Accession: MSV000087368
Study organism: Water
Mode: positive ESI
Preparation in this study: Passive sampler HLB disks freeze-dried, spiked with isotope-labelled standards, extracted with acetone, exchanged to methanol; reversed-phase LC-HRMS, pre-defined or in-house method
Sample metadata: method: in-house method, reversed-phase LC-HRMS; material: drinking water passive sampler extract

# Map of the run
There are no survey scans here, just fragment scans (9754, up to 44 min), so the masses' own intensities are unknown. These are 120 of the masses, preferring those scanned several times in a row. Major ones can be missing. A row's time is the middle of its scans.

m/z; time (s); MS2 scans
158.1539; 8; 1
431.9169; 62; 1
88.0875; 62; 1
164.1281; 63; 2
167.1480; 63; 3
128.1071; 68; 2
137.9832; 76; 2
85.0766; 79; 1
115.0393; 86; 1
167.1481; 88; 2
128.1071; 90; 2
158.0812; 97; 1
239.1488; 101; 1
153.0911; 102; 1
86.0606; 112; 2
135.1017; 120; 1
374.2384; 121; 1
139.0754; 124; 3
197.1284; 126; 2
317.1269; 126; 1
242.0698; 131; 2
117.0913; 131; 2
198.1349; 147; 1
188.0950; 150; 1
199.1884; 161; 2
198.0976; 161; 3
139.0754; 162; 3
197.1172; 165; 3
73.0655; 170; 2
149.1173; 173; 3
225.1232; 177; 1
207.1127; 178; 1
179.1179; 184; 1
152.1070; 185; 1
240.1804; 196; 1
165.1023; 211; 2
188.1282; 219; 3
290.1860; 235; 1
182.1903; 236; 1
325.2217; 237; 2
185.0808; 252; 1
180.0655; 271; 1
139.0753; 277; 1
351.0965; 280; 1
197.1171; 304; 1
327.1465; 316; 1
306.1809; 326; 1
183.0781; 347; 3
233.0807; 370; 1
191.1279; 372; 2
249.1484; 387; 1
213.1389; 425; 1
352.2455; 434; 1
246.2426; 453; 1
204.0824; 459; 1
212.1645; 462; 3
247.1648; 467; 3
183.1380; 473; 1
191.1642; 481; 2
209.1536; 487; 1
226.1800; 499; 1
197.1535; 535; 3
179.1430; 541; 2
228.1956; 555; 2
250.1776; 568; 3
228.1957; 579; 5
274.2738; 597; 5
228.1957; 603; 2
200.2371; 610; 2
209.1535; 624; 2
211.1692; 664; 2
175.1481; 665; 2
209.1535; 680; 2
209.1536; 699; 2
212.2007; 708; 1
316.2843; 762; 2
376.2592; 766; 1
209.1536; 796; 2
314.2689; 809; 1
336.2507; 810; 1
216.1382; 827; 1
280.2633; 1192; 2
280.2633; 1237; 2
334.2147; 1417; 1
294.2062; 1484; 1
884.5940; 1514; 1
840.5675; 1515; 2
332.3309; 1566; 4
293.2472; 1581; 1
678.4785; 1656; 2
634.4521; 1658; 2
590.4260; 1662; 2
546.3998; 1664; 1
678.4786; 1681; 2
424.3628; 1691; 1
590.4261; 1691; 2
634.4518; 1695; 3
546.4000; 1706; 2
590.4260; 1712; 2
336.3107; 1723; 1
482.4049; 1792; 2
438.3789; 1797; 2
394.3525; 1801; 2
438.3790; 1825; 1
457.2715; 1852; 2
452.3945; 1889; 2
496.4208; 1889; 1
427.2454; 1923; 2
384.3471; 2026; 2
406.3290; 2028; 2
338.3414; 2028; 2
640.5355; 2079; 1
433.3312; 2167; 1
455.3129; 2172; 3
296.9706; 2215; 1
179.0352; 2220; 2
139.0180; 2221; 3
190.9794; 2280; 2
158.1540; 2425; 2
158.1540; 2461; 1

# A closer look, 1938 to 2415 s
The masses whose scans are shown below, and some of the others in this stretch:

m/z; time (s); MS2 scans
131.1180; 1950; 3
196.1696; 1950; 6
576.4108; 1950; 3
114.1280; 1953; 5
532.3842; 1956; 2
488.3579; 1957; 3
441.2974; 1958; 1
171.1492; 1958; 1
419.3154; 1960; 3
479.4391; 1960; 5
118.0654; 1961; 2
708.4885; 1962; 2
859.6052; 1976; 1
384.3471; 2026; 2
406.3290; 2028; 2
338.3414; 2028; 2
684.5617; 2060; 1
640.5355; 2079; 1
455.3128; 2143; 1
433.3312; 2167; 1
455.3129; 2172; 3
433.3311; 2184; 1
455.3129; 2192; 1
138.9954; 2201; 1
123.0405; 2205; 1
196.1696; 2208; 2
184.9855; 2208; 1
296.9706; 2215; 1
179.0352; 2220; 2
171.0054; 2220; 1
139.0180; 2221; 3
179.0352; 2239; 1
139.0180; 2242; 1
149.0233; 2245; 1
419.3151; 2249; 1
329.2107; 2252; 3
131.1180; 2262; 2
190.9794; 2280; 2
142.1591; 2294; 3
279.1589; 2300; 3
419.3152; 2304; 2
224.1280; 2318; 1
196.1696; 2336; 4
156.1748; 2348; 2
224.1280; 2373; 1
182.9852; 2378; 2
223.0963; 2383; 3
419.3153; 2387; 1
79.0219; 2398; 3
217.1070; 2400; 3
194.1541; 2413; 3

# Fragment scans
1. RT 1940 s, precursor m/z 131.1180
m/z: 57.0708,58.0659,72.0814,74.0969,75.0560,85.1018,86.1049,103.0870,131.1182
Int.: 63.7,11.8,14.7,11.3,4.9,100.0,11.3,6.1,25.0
C6H15N2O+; most likely C6H14N2O as [M+H]+. No structure assigned.

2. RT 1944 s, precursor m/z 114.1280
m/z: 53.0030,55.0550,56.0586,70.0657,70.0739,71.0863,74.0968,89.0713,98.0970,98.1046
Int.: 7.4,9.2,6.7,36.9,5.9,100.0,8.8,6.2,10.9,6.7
Tentative composition C7H16N+. Confidence 0.67.
Fragment ions: 98.0970 C6H12N+ (CH4 lost); 74.0968 C4H12N+ (C3H4 lost); 71.0863 C5H11+ (C2H5N lost); 70.0657 C4H8N+ (C3H8 lost); 55.0550 C4H7+ (C3H9N lost)

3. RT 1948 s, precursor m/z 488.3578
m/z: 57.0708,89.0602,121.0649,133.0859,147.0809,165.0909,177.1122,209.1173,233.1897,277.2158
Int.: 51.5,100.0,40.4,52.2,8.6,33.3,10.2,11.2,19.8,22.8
Likely CC(C)(C)CC(C)(C)c1ccc(OCCOCCOCCOCCOCCOCCO)cc1 (C26H46O7, [M+NH4]+). Confidence 0.76. Likely class: Benzene and substituted derivatives.
Structure candidates for C26H46O7 [M+NH4]+, most likely first: 76% CC(C)(C)CC(C)(C)c1ccc(OCCOCCOCCOCCOCCOCCO)cc1; 24% none of these
Fragment ions: 233.1897 C16H25O+ from *CCOc1ccc(C(C)(C)CC(C)(C)C)cc1; 209.1173 C12H17O3+; 165.0909 C10H13O2+; 147.0809 C10H11O+; 121.0649 C8H9O+; 57.0708 C4H9+ from *C(C)(C)C

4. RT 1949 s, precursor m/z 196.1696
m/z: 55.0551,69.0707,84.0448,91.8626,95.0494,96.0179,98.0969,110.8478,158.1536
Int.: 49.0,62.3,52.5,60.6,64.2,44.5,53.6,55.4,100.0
[M+H]+ of C12H21NO; best candidate, uncertain: Pimeclone, O=C1CCCCC1CN1CCCCC1. Confidence 0.52. Likely class: Piperidines.
Structure candidates for C12H21NO [M+H]+, most likely first: 52% Pimeclone, O=C1CCCCC1CN1CCCCC1; 3% 2-(azepan-2-yl)cyclohexan-1-one, O=C1CCCCC1C1CCCCCN1; 45% none of these
Fragment ions: 158.1536 C9H20NO+ (C3H2 lost); 98.0969 C6H12N+ (C6H10O lost); 95.0494 C6H7O+; 84.0448 C4H6NO+; 69.0707 C5H9+; 55.0551 C4H7+

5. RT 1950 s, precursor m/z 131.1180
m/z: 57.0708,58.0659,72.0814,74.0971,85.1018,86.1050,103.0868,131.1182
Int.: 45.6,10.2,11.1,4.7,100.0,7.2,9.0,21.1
C6H15N2O+; most likely C6H14N2O as [M+H]+. No structure assigned.

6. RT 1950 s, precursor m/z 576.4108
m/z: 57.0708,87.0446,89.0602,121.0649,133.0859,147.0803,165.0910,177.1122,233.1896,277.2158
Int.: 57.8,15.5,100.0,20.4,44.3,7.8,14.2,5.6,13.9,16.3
Likely Anapoe-X-114, CC(C)(C)CC(C)(C)c1ccc(OCCOCCOCCOCCOCCOCCOCCOCCO)cc1 (C30H54O9, [M+NH4]+). Confidence 0.72.
Structure candidates for C30H54O9 [M+NH4]+, most likely first: 72% Anapoe-X-114, CC(C)(C)CC(C)(C)c1ccc(OCCOCCOCCOCCOCCOCCOCCOCCO)cc1; 28% none of these
Fragment ions: 277.2158 C18H29O2+ from *CCOCCOc1ccc(C(C)(C)CC(C)(C)C)cc1; 233.1896 C16H25O+ from *CCOc1ccc(C(C)(C)CC(C)(C)C)cc1; 177.1122 C8H17O4+ from *CCOCCOCCOCCO; 165.0910 C10H13O2+; 147.0803 C10H11O+; 133.0859 C6H13O3+ from *CCOCCOCCO; 121.0649 C8H9O+; 89.0602 C4H9O2+ from *CCOCCO; 87.0446 C4H7O2+; 57.0708 C4H9+ from *C(C)(C)C

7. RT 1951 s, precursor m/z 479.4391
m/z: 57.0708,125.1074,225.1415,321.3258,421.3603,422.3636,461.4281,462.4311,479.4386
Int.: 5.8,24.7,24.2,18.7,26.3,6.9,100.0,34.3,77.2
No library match. No confident formula. Precursor loses H2O to 461.4281. By mass alone: 125.1074 C7H13N2+.

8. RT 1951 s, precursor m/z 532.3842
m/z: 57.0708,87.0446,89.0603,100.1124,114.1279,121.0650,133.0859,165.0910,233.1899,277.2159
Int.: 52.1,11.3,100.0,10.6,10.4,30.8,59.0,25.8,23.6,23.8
Likely CC(C)(C)CC(C)(C)c1ccc(OCCOCCOCCOCCOCCOCCOCCO)cc1 (C28H50O8, [M+NH4]+). Confidence 0.77. Likely class: Benzene and substituted derivatives.
Structure candidates for C28H50O8 [M+NH4]+, most likely first: 77% CC(C)(C)CC(C)(C)c1ccc(OCCOCCOCCOCCOCCOCCOCCO)cc1; 23% none of these
Fragment ions: 277.2159 C18H29O2+ from *CCOCCOc1ccc(C(C)(C)CC(C)(C)C)cc1; 233.1899 C16H25O+ from *CCOc1ccc(C(C)(C)CC(C)(C)C)cc1; 165.0910 C10H13O2+; 121.0650 C8H9O+; 87.0446 C4H7O2+; 57.0708 C4H9+ from *C(C)(C)C

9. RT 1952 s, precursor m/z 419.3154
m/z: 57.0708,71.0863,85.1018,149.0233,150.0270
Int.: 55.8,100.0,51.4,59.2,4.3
C26H43O4+; most likely C26H42O4 as [M+H]+. No structure assigned. Confidence 0.98.
Fragment ions: 149.0233 C8H5O3+; 85.1018 C6H13+; 71.0863 C5H11+; 57.0708 C4H9+

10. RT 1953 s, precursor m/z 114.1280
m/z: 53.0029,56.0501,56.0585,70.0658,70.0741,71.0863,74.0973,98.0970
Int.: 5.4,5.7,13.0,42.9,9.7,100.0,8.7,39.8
Tentative composition C7H16N+. Confidence 0.67.
Fragment ions: 98.0970 C6H12N+ (CH4 lost); 74.0973 C4H12N+ (C3H4 lost); 71.0863 C5H11+ (C2H5N lost); 70.0658 C4H8N+ (C3H8 lost); 56.0501 C3H6N+ (C4H10 lost)

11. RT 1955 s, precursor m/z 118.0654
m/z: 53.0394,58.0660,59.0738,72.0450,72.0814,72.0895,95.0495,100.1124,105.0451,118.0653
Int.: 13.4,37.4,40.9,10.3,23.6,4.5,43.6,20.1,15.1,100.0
Tentative composition C8H8N+. The call may need more than this one scan.

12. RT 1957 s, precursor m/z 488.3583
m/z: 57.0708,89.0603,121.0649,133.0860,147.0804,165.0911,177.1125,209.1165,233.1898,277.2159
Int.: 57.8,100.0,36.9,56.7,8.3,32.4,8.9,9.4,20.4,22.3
Likely CC(C)(C)CC(C)(C)c1ccc(OCCOCCOCCOCCOCCOCCO)cc1 (C26H46O7, [M+NH4]+). Confidence 0.77. Likely class: Benzene and substituted derivatives.
Structure candidates for C26H46O7 [M+NH4]+, most likely first: 77% CC(C)(C)CC(C)(C)c1ccc(OCCOCCOCCOCCOCCOCCO)cc1; 23% none of these
Fragment ions: 233.1898 C16H25O+ from *CCOc1ccc(C(C)(C)CC(C)(C)C)cc1; 209.1165 C12H17O3+; 165.0911 C10H13O2+; 147.0804 C10H11O+; 121.0649 C8H9O+; 57.0708 C4H9+ from *C(C)(C)C

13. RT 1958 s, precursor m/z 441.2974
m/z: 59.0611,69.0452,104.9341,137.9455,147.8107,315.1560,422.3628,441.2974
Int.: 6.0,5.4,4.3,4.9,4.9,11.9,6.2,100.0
[M+Na]+ of C26H42O4; a weak lead is Diisononyl phthalate, CC(C)CCCCCCOC(=O)c1ccccc1C(=O)OCCCCCCC(C)C or something close to it.

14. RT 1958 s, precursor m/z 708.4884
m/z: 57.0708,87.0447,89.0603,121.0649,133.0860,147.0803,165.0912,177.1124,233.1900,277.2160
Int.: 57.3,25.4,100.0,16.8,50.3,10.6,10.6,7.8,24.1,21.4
Likely Octoxynol-11, CC(C)(C)CC(C)(C)c1ccc(OCCOCCOCCOCCOCCOCCOCCOCCOCCOCCOCCO)cc1 (C36H66O12, [M+NH4]+). Confidence 0.76. Likely class: Benzene and substituted derivatives.
Structure candidates for C36H66O12 [M+NH4]+, most likely first: 76% Octoxynol-11, CC(C)(C)CC(C)(C)c1ccc(OCCOCCOCCOCCOCCOCCOCCOCCOCCOCCOCCO)cc1; 3% CCCCCCCCc1ccc(OCCOCCOCCOCCOCCOCCOCCOCCOCCOCCOCCO)cc1; 21% none of these
Fragment ions: 277.2160 C18H29O2+ from *CCOCCOc1ccc(C(C)(C)CC(C)(C)C)cc1; 233.1900 C16H25O+ from *CCOc1ccc(C(C)(C)CC(C)(C)C)cc1; 177.1124 C8H17O4+ from *CCOCCOCCOCCO; 165.0912 C10H13O2+; 147.0803 C10H11O+; 133.0860 C6H13O3+ from *CCOCCOCCO; 121.0649 C8H9O+; 89.0603 C4H9O2+ from *CCOCCO; 87.0447 C4H7O2+; 57.0708 C4H9+ from *C(C)(C)C

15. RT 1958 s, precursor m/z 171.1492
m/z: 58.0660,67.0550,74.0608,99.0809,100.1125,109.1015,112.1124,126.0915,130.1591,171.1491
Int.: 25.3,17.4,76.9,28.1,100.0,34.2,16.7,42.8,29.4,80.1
C9H19N2O+; most likely C9H18N2O as [M+H]+. No structure assigned. Confidence 0.87.
Fragment ions: 171.1491 precursor; 126.0915 C7H12NO+ (C2H7N lost); 112.1124 C7H14N+ (C2H5NO lost); 109.1015 C8H13+ (CH6N2O lost); 100.1125 C6H14N+ (C3H5NO lost); 99.0809 C6H11O+ (C3H8N2 lost); 74.0608 C3H8NO+ (C6H11N lost); 67.0550 C5H7+; 58.0660 C3H8N+

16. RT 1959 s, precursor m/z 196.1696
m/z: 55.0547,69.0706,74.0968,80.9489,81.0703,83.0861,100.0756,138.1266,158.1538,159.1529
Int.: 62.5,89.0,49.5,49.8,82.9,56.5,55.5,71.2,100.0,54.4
Tentative composition C12H22NO+. Confidence 0.85.
Fragment ions: 158.1538 C9H20NO+ (C3H2 lost); 100.0756 C5H10NO+ (C7H12 lost); 83.0861 C6H11+; 81.0703 C6H9+; 74.0968 C4H12N+; 69.0706 C5H9+; 55.0547 C4H7+

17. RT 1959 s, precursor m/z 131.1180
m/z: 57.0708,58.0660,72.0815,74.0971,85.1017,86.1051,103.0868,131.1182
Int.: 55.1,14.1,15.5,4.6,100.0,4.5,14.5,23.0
C6H15N2O+; most likely C6H14N2O as [M+H]+. No structure assigned.

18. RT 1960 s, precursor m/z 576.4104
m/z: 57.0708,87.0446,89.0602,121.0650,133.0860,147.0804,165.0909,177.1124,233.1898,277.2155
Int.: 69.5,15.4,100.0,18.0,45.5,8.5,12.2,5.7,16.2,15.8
Likely Anapoe-X-114, CC(C)(C)CC(C)(C)c1ccc(OCCOCCOCCOCCOCCOCCOCCOCCO)cc1 (C30H54O9, [M+NH4]+). Confidence 0.72. Likely class: Benzene and substituted derivatives.
Structure candidates for C30H54O9 [M+NH4]+, most likely first: 72% Anapoe-X-114, CC(C)(C)CC(C)(C)c1ccc(OCCOCCOCCOCCOCCOCCOCCOCCO)cc1; 28% none of these
Fragment ions: 277.2155 C18H29O2+ from *CCOCCOc1ccc(C(C)(C)CC(C)(C)C)cc1; 233.1898 C16H25O+ from *CCOc1ccc(C(C)(C)CC(C)(C)C)cc1; 177.1124 C8H17O4+ from *CCOCCOCCOCCO; 165.0909 C10H13O2+; 147.0804 C10H11O+; 133.0860 C6H13O3+ from *CCOCCOCCO; 121.0650 C8H9O+; 89.0602 C4H9O2+ from *CCOCCO; 87.0446 C4H7O2+; 57.0708 C4H9+ from *C(C)(C)C

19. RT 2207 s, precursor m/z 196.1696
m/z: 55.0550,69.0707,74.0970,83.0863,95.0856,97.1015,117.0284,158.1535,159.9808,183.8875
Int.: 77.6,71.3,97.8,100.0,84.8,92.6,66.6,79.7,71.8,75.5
Tentative composition C12H22NO+. Confidence 0.88.
Fragment ions: 158.1535 C9H20NO+ (C3H2 lost); 97.1015 C7H13+ (C5H9NO lost); 95.0856 C7H11+; 83.0863 C6H11+; 74.0970 C4H12N+; 69.0707 C5H9+; 55.0550 C4H7+

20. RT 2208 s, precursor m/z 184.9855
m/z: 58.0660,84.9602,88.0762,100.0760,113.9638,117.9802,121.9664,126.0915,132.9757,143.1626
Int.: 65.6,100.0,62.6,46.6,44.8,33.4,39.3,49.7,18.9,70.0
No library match. No confident formula.

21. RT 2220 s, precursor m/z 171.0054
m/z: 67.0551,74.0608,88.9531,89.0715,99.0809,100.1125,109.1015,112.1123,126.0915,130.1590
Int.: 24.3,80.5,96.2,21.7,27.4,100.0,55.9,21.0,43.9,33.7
Tentative composition C8H4NaO3+. This ion alone may not settle the call. Much of the strong signal is not assigned to this ion.

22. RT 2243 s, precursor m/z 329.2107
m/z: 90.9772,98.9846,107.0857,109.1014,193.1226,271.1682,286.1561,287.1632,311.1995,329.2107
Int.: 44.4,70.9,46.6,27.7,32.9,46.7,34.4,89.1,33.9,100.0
C21H29O3+; most likely C21H28O3 as [M+H]+. No structure assigned. Confidence 0.82. Likely class: Benzopyrans.
Structure candidates for C21H28O3 [M+H]+, most likely first: 8% CCCCCc1cc(O)c2c(c1)OC(C)(C)C1=C2C(=O)C(C)CC1; 8% CCCCCc1cc(O)c2c(c1)OC(C)(C)C1=C2CC(C)CC1=O; 84% none of these
Fragment ions: 329.2107 precursor; 286.1561 C18H22O3+•; 193.1226 C12H17O2+; 109.1014 C8H13+; 107.0857 C8H11+

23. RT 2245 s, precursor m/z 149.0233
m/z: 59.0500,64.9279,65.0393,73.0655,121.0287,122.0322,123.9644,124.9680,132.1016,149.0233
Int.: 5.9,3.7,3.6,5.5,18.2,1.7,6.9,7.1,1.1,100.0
Composition C8H5O3+; not identified further.

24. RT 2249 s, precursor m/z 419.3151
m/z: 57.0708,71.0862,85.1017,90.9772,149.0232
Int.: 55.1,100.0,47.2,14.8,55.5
Tentative composition C26H43O4+. The call may need more than this one scan. Confidence 0.78.
Fragment ions: 149.0232 C8H5O3+; 85.1017 C6H13+; 71.0862 C5H11+; 57.0708 C4H9+

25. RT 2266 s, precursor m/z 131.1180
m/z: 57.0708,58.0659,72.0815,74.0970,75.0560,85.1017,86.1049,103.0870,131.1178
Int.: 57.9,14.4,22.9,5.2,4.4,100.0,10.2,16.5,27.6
C6H15N2O+; most likely C6H14N2O as [M+H]+. No structure assigned. Confidence 0.93.
Structure candidates for C6H14N2O [M+H]+, most likely first: 31% N-butyl-N-ethylnitrous amide, CCCCN(CC)N=O; 69% none of these
Fragment ions: 131.1178 precursor; 103.0870 C4H11N2O+ (C2H4 lost); 75.0560 C2H7N2O+ (C4H8 lost); 74.0970 C4H12N+ (C2H3NO lost); 72.0815 C4H10N+ (C2H5NO lost); 58.0659 C3H8N+ (C3H7NO lost); 57.0708 C4H9+ (C2H6N2O lost)

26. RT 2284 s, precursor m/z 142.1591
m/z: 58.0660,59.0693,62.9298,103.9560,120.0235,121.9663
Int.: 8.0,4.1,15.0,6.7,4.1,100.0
Composition C9H20N+; not identified further. This scan alone may not settle the call. Much of the strong signal is not assigned to this ion.

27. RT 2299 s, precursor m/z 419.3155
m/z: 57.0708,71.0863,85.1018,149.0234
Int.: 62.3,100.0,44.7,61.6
Tentative composition C26H43O4+. The call may need more than this one scan. Confidence 0.62.
Fragment ions: 149.0234 C8H5O3+; 85.1018 C6H13+; 71.0863 C5H11+; 57.0708 C4H9+

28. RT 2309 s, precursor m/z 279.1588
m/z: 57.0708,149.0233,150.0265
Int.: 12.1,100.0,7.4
[M+H]+ of C16H22O4; a weak lead is Dibutyl phthalate, CCCCOC(=O)c1ccccc1C(=O)OCCCC or something close to it. Confidence 0.63. Likely class: Benzene and substituted derivatives. This scan alone may not settle the call.
Fragment ions: 149.0233 C8H5O3+; 57.0708 C4H9+

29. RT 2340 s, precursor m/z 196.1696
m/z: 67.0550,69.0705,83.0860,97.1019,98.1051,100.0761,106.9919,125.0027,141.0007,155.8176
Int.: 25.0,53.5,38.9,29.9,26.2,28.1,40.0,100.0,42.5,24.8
Composition C12H22NO+; not identified further. This scan alone may not settle the call. Much of the strong signal is not assigned to this ion.

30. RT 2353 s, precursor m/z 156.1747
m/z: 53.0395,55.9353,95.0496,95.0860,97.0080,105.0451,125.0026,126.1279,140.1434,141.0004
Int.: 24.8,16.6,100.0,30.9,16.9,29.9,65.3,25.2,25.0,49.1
Tentative composition C10H22N+. Much of the strong signal is not assigned to this ion.

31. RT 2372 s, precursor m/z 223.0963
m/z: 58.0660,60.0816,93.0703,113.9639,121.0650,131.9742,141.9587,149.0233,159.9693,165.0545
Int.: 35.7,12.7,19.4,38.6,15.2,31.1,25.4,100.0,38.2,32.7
C12H15O4+; most likely C12H14O4 as [M+H]+. No structure assigned. Much of the strong signal is not assigned to this ion.

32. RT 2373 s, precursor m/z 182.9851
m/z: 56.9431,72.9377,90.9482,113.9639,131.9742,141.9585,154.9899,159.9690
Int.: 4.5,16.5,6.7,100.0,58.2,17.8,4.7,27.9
Reads as inorganic or metal-containing ion. Confidence 0.80.

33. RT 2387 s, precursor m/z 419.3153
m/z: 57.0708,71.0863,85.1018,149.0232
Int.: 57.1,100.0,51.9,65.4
C26H43O4+; most likely C26H42O4 as [M+H]+. No structure assigned. Confidence 0.98. Likely class: Benzene and substituted derivatives.
Fragment ions: 149.0232 C8H5O3+; 85.1018 C6H13+; 71.0863 C5H11+; 57.0708 C4H9+

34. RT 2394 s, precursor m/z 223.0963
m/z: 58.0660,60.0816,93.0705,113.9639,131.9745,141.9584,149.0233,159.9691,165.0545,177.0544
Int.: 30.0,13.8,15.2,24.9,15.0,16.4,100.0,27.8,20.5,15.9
Likely Diethyl phthalate, CCOC(=O)c1ccccc1C(=O)OCC (C12H14O4, [M+H]+). Confidence 0.78. Likely class: Benzene and substituted derivatives.
Structure candidates for C12H14O4 [M+H]+, most likely first: 78% Diethyl phthalate, CCOC(=O)c1ccccc1C(=O)OCC; 22% none of these
Fragment ions: 177.0544 C10H9O3+ (C2H6O lost); 165.0545 C9H9O3+ (C3H6O lost); 149.0233 C8H5O3+ (C4H10O lost); 93.0705 C7H9+

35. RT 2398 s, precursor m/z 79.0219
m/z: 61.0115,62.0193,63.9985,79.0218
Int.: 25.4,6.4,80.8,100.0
Tentative composition C2H7OS+. Confidence 0.90.
Structure candidates for C2H6OS [M+H]+, most likely first: 20% Dimethyl sulfoxide, C[S+](C)[O-]; 4% 2-Mercaptoethanol, OCCS; 76% none of these
Fragment ions: 79.0218 precursor; 61.0115 C2H5S+ (H2O lost)

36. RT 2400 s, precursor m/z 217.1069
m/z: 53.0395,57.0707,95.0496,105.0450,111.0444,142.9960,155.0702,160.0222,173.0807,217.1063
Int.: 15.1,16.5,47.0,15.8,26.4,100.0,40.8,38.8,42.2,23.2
Tentative composition C10H17O5+. Confidence 0.52.
Fragment ions: 217.1063 precursor; 173.0807 C8H13O4+ (C2H4O lost); 155.0702 C8H11O3+ (C2H6O2 lost); 111.0444 C6H7O2+; 95.0496 C6H7O+; 57.0707 C4H9+; 53.0395 C4H5+

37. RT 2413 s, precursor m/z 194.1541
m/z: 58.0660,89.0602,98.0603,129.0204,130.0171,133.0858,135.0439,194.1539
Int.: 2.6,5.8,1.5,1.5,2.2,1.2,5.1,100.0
Tentative composition C12H20NO+. The call may need more than this one scan.

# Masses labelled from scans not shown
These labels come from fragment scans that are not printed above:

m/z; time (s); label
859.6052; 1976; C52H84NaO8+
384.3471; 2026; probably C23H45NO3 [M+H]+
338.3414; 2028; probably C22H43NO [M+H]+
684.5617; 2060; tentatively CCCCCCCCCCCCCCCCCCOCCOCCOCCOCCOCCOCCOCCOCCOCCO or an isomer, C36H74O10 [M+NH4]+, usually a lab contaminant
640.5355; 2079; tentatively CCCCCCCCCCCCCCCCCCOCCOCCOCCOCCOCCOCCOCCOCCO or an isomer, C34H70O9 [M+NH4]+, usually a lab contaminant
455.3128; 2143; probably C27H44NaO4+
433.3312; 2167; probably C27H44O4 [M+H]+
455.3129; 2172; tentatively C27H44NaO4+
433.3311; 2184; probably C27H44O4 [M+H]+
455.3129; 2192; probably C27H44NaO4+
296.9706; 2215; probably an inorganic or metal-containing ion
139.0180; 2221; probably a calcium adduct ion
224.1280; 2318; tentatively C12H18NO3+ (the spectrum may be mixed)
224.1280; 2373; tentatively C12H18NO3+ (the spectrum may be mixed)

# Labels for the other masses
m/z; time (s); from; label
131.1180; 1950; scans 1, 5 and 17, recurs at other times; probably C6H14N2O [M+H]+ (perhaps background, or a peak's tail)
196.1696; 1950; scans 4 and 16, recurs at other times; tentatively Pimeclone, C12H21NO [M+H]+ (perhaps background, or a peak's tail)
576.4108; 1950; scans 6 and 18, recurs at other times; likely Anapoe-X-114, C30H54O9 [M+NH4]+, usually a lab contaminant (perhaps background, or a peak's tail)
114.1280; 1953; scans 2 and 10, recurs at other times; tentatively C7H16N+ (perhaps background, or a peak's tail)
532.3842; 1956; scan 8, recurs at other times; likely CC(C)(C)CC(C)(C)c1ccc(OCCOCCOCCOCCOCCOCCOCCO)cc1, C28H50O8 [M+NH4]+, usually a lab contaminant (perhaps background, or a peak's tail)
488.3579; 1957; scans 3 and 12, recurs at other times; likely CC(C)(C)CC(C)(C)c1ccc(OCCOCCOCCOCCOCCOCCO)cc1, C26H46O7 [M+NH4]+, usually a lab contaminant (perhaps background, or a peak's tail)
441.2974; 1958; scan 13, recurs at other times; tentatively Diisononyl phthalate or an isomer, C26H42O4 [M+Na]+, usually a lab contaminant (perhaps background, or a peak's tail)
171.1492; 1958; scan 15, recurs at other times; probably C9H18N2O [M+H]+ (perhaps background, or a peak's tail)
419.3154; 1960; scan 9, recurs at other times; probably C26H42O4 [M+H]+ (perhaps background, or a peak's tail)
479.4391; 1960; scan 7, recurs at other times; no label (perhaps background, or a peak's tail)
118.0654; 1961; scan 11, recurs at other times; tentatively C8H8N+ (perhaps background, or a peak's tail)
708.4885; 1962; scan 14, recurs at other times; likely Octoxynol-11, C36H66O12 [M+NH4]+, usually a lab contaminant (perhaps background, or a peak's tail)
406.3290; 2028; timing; probably [M+Na]+ of the molecule that gives 384.3471 (C23H45NO3)
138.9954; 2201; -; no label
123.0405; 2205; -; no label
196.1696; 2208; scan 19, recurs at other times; tentatively C12H22NO+ (perhaps background, or a peak's tail)
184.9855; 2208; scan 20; no label
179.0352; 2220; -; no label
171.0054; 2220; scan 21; tentatively C8H4NaO3+ (the spectrum may be mixed)
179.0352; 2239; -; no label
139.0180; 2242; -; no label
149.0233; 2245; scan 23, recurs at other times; probably C8H5O3+ (perhaps background, or a peak's tail)
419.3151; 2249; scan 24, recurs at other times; tentatively C26H43O4+ (perhaps background, or a peak's tail)
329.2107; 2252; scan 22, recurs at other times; probably C21H28O3 [M+H]+ (perhaps background, or a peak's tail)
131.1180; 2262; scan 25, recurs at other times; probably C6H14N2O [M+H]+ (perhaps background, or a peak's tail)
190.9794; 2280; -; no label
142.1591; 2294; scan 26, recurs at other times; probably C9H20N+ (the spectrum may be mixed) (perhaps background, or a peak's tail)
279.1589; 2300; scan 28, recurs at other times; tentatively Dibutyl phthalate or an isomer, C16H22O4 [M+H]+, usually a lab contaminant (perhaps background, or a peak's tail)
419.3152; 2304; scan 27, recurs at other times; tentatively C26H43O4+ (perhaps background, or a peak's tail)
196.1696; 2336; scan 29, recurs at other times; probably C12H22NO+ (the spectrum may be mixed) (perhaps background, or a peak's tail)
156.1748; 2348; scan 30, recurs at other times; tentatively C10H22N+ (the spectrum may be mixed) (perhaps background, or a peak's tail)
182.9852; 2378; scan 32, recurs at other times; probably an inorganic or metal-containing ion (perhaps background, or a peak's tail)
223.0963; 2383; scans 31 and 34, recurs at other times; likely Diethyl phthalate, C12H14O4 [M+H]+, usually a lab contaminant (perhaps background, or a peak's tail)
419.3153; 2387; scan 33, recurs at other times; probably C26H42O4 [M+H]+ (perhaps background, or a peak's tail)
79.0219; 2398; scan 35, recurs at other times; tentatively C2H7OS+ (perhaps background, or a peak's tail)
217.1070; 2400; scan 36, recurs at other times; tentatively C10H17O5+ (perhaps background, or a peak's tail)
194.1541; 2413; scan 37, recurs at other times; tentatively C12H20NO+ (perhaps background, or a peak's tail)

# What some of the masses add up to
- At 2026 s, 2 masses probably come from one molecule, C23H45NO3: 384.3471 [M+H]+ and 406.3290 [M+Na]+.